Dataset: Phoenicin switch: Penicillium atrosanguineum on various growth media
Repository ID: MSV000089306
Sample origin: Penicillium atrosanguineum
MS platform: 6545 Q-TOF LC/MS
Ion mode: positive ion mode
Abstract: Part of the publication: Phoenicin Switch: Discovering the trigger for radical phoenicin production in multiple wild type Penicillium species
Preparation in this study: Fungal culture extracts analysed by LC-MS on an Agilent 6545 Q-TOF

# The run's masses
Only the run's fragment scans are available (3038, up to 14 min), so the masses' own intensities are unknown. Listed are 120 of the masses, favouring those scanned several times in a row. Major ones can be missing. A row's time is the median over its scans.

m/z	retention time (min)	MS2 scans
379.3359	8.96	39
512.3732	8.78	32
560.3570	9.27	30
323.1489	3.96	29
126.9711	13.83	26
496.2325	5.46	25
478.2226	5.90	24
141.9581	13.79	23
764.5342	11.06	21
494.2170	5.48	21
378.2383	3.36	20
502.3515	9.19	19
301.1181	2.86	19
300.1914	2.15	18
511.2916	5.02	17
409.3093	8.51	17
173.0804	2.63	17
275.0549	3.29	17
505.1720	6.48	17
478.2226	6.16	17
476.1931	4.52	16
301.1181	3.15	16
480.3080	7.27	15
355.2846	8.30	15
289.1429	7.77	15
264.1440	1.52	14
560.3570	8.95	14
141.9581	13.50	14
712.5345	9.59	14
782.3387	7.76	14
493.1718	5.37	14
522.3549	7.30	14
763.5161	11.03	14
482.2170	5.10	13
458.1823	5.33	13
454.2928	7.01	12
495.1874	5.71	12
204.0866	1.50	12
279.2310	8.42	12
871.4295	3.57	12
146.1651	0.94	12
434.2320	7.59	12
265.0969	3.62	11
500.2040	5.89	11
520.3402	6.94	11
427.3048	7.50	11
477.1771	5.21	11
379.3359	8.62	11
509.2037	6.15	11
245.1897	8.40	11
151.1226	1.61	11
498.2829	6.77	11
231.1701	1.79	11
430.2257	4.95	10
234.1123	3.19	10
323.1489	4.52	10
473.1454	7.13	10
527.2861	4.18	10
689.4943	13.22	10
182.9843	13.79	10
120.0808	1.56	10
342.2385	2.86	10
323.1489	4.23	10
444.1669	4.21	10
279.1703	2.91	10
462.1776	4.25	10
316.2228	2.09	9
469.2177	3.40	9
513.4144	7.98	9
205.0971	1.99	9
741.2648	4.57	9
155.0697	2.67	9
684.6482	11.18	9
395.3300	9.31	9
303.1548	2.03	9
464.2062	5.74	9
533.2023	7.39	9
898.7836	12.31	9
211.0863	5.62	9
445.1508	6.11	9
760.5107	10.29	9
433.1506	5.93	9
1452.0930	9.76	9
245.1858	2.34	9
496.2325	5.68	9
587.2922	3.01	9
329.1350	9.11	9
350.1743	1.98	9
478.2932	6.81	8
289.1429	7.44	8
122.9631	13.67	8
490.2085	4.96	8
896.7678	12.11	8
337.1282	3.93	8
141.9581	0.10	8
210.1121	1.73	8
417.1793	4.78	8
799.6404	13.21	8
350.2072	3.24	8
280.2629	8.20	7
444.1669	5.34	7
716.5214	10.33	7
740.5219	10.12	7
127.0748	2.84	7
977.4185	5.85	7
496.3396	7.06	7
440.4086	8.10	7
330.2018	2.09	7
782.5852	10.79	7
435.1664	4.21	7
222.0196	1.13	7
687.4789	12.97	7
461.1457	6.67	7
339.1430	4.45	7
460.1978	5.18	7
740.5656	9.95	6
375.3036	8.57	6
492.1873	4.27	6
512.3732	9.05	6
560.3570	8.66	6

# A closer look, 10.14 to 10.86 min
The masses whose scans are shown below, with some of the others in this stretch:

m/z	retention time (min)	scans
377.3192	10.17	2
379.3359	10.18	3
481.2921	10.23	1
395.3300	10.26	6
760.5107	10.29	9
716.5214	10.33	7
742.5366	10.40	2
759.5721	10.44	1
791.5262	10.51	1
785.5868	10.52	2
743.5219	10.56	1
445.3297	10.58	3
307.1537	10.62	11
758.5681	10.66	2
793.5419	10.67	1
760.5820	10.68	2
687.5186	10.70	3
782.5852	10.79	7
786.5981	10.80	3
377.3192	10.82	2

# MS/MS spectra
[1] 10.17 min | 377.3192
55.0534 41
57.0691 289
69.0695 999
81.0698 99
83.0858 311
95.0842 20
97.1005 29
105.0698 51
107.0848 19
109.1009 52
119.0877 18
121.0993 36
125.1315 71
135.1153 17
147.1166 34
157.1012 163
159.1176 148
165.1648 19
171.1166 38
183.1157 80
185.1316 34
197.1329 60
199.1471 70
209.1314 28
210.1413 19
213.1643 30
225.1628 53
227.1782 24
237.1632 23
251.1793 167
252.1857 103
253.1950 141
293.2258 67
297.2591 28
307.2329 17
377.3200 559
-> The ion is C28H41+. Confidence 1.00. Likely class: Steroids and steroid derivatives.
Peak assignments:
- 55.0534 C4H7+
- 57.0691 C4H9+
- 69.0695 C5H9+
- 81.0698 C6H9+
- 83.0858 C6H11+
- 105.0698 C8H9+
- 109.1009 C8H13+
- 125.1315 C9H17+
- 157.1012 C12H13+
- 159.1176 C12H15+
- 183.1157 C14H15+ loss of C14H26
- 197.1329 C15H17+ loss of C13H24
- 199.1471 C15H19+ loss of C13H22
- 225.1628 C17H21+ loss of C11H20
- 251.1793 C19H23+ loss of C9H18
- 253.1950 C19H25+ loss of C9H16
- 293.2258 C22H29+ loss of C6H12
- 377.3200 precursor

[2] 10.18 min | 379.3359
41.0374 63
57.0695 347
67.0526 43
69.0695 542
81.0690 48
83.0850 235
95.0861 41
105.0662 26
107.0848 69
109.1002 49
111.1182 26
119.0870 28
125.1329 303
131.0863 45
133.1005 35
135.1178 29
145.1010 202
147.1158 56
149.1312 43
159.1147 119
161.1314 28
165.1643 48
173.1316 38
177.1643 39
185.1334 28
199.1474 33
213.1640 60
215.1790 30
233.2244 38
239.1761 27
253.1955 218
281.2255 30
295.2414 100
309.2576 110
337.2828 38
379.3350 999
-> Likely Ergosterol, CC(C)C(C)C=CC(C)C1CCC2C3=CC=C4CC(O)CCC4(C)C3CCC21C or a close isomer (C28H44O, [M+H-H2O]+). Confidence 0.75. Likely class: Steroids and steroid derivatives.
Peak assignments:
- 57.0695 C4H9+
- 69.0695 C5H9+
- 81.0690 C6H9+
- 83.0850 C6H11+
- 95.0861 C7H11+
- 107.0848 C8H11+
- 109.1002 C8H13+
- 125.1329 C9H17+
- 131.0863 C10H11+
- 133.1005 C10H13+
- 145.1010 C11H13+
- 147.1158 C11H15+
- 165.1643 C12H21+
- 173.1316 C13H17+
- 177.1643 C13H21+
- 199.1474 C15H19+ loss of C13H24
- 213.1640 C16H21+ loss of C12H22
- 215.1790 C16H23+ loss of C12H20
- 253.1955 C19H25+ loss of C9H18
- 281.2255 C21H29+ loss of C7H14
- 295.2414 C22H31+ loss of C6H12
- 309.2576 C23H33+ loss of C5H10
- 379.3350 precursor
Chance of each structure for C28H44O [M+H-H2O]+:
- Ergosterol, CC(C)C(C)C=CC(C)C1CCC2C3=CC=C4CC(O)CCC4(C)C3CCC21C 35%
- none of these 65%

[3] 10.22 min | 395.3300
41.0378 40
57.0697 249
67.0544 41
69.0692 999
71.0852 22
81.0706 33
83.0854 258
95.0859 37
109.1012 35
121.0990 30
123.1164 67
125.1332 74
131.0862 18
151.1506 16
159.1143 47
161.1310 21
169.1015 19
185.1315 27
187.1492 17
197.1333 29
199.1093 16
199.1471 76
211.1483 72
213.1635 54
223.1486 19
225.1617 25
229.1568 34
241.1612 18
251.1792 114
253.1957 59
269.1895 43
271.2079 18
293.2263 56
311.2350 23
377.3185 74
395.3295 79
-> Ion C28H43O+, likely [M+H]+ of C28H42O; structure open. Confidence 0.76. Likely class: Steroids and steroid derivatives.
Peak assignments:
- 57.0697 C4H9+
- 67.0544 C5H7+
- 69.0692 C5H9+
- 83.0854 C6H11+
- 123.1164 C9H15+
- 125.1332 C9H17+
- 199.1471 C15H19+ loss of C13H24O
- 211.1483 C16H19+ loss of C12H24O
- 213.1635 C16H21+ loss of C12H22O
- 251.1792 C19H23+ loss of C9H20O
- 253.1957 C19H25+ loss of C9H18O
- 269.1895 C19H25O+ loss of C9H18
- 293.2263 C22H29+ loss of C6H14O
- 395.3295 precursor
Chance of each structure:
- CC(C)C(C)C=CC(C)C1CC=C2C3=C(CCC21C)C1(C)CCC(O)CC1=CC3 as [M+H]+ 18%
- Cerevisterol, CC(C)C(C)C=CC(C)C1CCC2C3=CC(O)C4(O)CC(O)CCC4(C)C3CCC21C as [M+H-2H2O]+ 14%
- none of these 68%

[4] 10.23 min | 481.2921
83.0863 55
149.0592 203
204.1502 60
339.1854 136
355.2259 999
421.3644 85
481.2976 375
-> Unknown.

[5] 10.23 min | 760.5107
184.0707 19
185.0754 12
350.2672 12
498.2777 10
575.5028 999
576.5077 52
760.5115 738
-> PS 34:2, C40H74NO10P, [M+H]+; phosphatidylserine by its class-specific fragments.
Peak assignments:
- 575.5028 C37H67O4+ loss of C3H8NO6P
- 760.5115 precursor

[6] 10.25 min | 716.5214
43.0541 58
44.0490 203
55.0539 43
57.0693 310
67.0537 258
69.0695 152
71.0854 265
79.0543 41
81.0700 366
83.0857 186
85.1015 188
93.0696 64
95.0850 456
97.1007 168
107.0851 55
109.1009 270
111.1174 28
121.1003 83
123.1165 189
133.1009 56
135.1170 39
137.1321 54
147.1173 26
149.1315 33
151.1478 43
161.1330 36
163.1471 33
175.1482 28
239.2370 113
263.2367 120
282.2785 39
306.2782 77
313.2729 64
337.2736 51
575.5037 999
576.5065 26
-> phosphatidylethanolamine; PE 34:2; C39H74NO8P; [M+H]+.
Peak assignments:
- 43.0541 C3H7+
- 44.0490 C2H6N+
- 55.0539 C4H7+
- 57.0693 C4H9+
- 67.0537 C5H7+
- 69.0695 C5H9+
- 71.0854 C5H11+
- 79.0543 C6H7+
- 81.0700 C6H9+
- 83.0857 C6H11+
- 85.1015 C6H13+
- 93.0696 C7H9+
- 95.0850 C7H11+
- 97.1007 C7H13+
- 107.0851 C8H11+
- 109.1009 C8H13+
- 121.1003 C9H13+
- 123.1165 C9H15+
- 133.1009 C10H13+
- 137.1321 C10H17+
- 151.1478 C11H19+
- 239.2370 C16H31O+
- 263.2367 C18H31O+
- 306.2782 C20H36NO+
- 313.2729 C19H37O3+
- 337.2736 C21H37O3+
- 575.5037 C37H67O4+ loss of C2H8NO4P

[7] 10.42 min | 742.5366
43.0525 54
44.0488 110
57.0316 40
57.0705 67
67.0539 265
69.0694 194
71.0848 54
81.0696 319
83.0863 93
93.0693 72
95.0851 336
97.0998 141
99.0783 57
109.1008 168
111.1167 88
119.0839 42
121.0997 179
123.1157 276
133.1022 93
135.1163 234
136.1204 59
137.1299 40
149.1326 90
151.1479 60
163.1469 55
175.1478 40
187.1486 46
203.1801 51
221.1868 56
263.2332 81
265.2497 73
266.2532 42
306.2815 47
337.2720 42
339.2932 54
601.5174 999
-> Fragments are those of a phosphatidylethanolamine. Mass fits PE 36:3, C41H76NO8P, as [M+H]+.
Peak assignments:
- 44.0488 C2H6N+
- 57.0705 C4H9+
- 67.0539 C5H7+
- 69.0694 C5H9+
- 71.0848 C5H11+
- 81.0696 C6H9+
- 83.0863 C6H11+
- 93.0693 C7H9+
- 95.0851 C7H11+
- 109.1008 C8H13+
- 111.1167 C8H15+
- 135.1163 C10H15+
- 149.1326 C11H17+
- 151.1479 C11H19+
- 187.1486 C14H19+
- 203.1801 C15H23+
- 601.5174 C39H69O4+ loss of C2H8NO4P

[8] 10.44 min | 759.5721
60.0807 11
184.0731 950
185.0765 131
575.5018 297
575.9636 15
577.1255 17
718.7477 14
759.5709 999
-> Tentatively the lipid PC 34:2 (C42H80NO8P, [M+H]+). What was isolated is the M+1 isotope of that ion. Confidence 0.65.

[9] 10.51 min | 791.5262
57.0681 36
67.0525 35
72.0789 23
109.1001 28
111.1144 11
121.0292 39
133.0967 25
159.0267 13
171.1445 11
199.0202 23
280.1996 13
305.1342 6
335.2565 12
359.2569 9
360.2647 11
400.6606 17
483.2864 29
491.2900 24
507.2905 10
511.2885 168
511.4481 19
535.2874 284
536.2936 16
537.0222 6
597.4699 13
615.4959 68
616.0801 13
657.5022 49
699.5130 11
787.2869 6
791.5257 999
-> Precursor loses C6H8O6 to 615.4959. By mass alone: 133.0967 C5H13N2O2+.

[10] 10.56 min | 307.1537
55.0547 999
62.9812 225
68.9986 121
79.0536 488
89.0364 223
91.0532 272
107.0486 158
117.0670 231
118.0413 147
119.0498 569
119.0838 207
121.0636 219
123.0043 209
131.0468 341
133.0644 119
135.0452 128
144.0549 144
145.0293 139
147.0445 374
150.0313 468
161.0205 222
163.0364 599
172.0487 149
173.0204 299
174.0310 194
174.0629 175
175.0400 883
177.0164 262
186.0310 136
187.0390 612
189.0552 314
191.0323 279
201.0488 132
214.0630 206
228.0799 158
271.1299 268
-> The ion is C17H23O5+.

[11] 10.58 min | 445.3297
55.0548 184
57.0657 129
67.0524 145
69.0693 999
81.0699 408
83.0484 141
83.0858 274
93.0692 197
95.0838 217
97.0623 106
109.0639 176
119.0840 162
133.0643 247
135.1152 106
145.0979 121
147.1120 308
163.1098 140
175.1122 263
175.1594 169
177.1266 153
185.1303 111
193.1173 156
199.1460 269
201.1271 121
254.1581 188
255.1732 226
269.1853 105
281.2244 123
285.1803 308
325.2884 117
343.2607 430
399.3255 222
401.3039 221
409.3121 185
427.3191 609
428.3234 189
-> Tentative composition C28H45O4+. A better scan would help confirm this. Confidence 0.84.
Peak assignments:
- 55.0548 C4H7+
- 69.0693 C5H9+
- 81.0699 C6H9+
- 83.0484 C5H7O+
- 83.0858 C6H11+
- 93.0692 C7H9+
- 109.0639 C7H9O+
- 133.0643 C9H9O+
- 175.1122 C12H15O+
- 177.1266 C12H17O+
- 201.1271 C14H17O+
- 325.2884 C24H37+ loss of C4H8O4
- 399.3255 C27H43O2+ loss of CH2O2
- 401.3039 C26H41O3+ loss of C2H4O
- 427.3191 C28H43O3+ loss of H2O

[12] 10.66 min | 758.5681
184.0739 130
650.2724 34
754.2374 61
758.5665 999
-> [M+H]+ of PC 34:2, C42H80NO8P. Confidence 0.93.
Peak assignments:
- 184.0739 C5H15NO4P+
- 758.5665 precursor

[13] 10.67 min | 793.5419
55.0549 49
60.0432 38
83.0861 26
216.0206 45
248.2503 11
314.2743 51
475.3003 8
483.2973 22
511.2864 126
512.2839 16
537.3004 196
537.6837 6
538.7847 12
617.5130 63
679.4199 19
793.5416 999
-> Tentative composition C43H78NaO11+. A better scan would help confirm this. Confidence 0.73.
Peak assignments:
- 55.0549 C4H7+
- 83.0861 C6H11+
- 511.2864 C25H44NaO9+
- 793.5416 precursor

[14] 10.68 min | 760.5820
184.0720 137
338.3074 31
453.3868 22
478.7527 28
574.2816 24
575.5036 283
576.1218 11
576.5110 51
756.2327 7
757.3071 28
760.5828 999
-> Tentatively the lipid PC 34:1 (C42H82NO8P, [M+H]+). A better scan would help confirm this. Confidence 0.69.
Peak assignments:
- 575.5036 C37H67O4+
- 576.5110 C33H71NO4P+ loss of C9H12O4
- 760.5828 precursor

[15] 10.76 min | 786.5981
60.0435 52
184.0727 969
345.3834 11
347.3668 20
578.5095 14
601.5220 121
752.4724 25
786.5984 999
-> PC 36:2, C44H84NO8P, [M+H]+; phosphatidylcholine by its class-specific fragments.
Peak assignments:
- 60.0435 C2H6NO+
- 184.0727 C5H15NO4P+
- 601.5220 C42H67NO+•
- 786.5984 precursor

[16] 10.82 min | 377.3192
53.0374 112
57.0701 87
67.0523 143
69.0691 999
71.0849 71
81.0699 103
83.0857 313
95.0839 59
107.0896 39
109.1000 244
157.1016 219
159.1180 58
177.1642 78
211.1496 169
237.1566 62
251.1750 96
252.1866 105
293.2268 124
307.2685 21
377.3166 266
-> Ion C28H41+, likely [M+H-2H2O]+ of C28H44O2; structure open. Confidence 0.79. Likely class: Steroids and steroid derivatives.
Peak assignments:
- 57.0701 C4H9+
- 69.0691 C5H9+
- 71.0849 C5H11+
- 81.0699 C6H9+
- 83.0857 C6H11+
- 157.1016 C12H13+
- 177.1642 C13H21+
- 252.1866 C19H24+•
- 293.2268 C22H29+ loss of C6H12
- 377.3166 precursor
Chance of each structure for C28H44O2 [M+H-2H2O]+:
- 5,6-Epoxyergosterol, CC(C)C(C)C=CC(C)C1CCC2C3=CC4OC45CC(O)CCC5(C)C3CCC21C 10%
- CC(C)C(C)C=CC(C)C1CCC2C3=CCC4(O)CC(O)CCC4(C)C3=CCC21C (in silico) 4%
- CC(C)C(C)C=CC(C)C1CCC2C3=CC(O)C4=CC(O)CCC4(C)C3CCC21C (in silico) 4%
- none of these 82%

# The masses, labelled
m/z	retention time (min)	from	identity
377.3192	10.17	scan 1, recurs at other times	C28H41+ (perhaps background, or a peak's tail)
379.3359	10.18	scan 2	likely Ergosterol or an isomer, C28H44O [M+H-H2O]+
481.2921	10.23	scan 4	no label
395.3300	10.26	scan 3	probably C28H42O [M+H]+
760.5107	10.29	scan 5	PS 34:2, C40H74NO10P [M+H]+
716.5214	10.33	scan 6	PE 34:2, C39H74NO8P [M+H]+
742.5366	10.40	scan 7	PE 36:3, C41H76NO8P [M+H]+
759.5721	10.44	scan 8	perhaps an isotope peak of C42H81NO8P+
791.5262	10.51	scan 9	no label
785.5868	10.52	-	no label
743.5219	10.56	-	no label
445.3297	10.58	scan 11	tentatively C28H45O4+
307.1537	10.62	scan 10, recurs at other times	probably C17H23O5+ (perhaps background, or a peak's tail)
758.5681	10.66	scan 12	PC 34:2, C42H80NO8P [M+H]+
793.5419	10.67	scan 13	tentatively C43H78NaO11+
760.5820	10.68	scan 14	tentatively PC 34:1, C42H82NO8P [M+H]+
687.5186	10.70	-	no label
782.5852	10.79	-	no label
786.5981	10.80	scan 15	PC 36:2, C44H84NO8P [M+H]+
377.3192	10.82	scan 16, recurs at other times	probably C28H44O2 [M+H-2H2O]+ (perhaps background, or a peak's tail)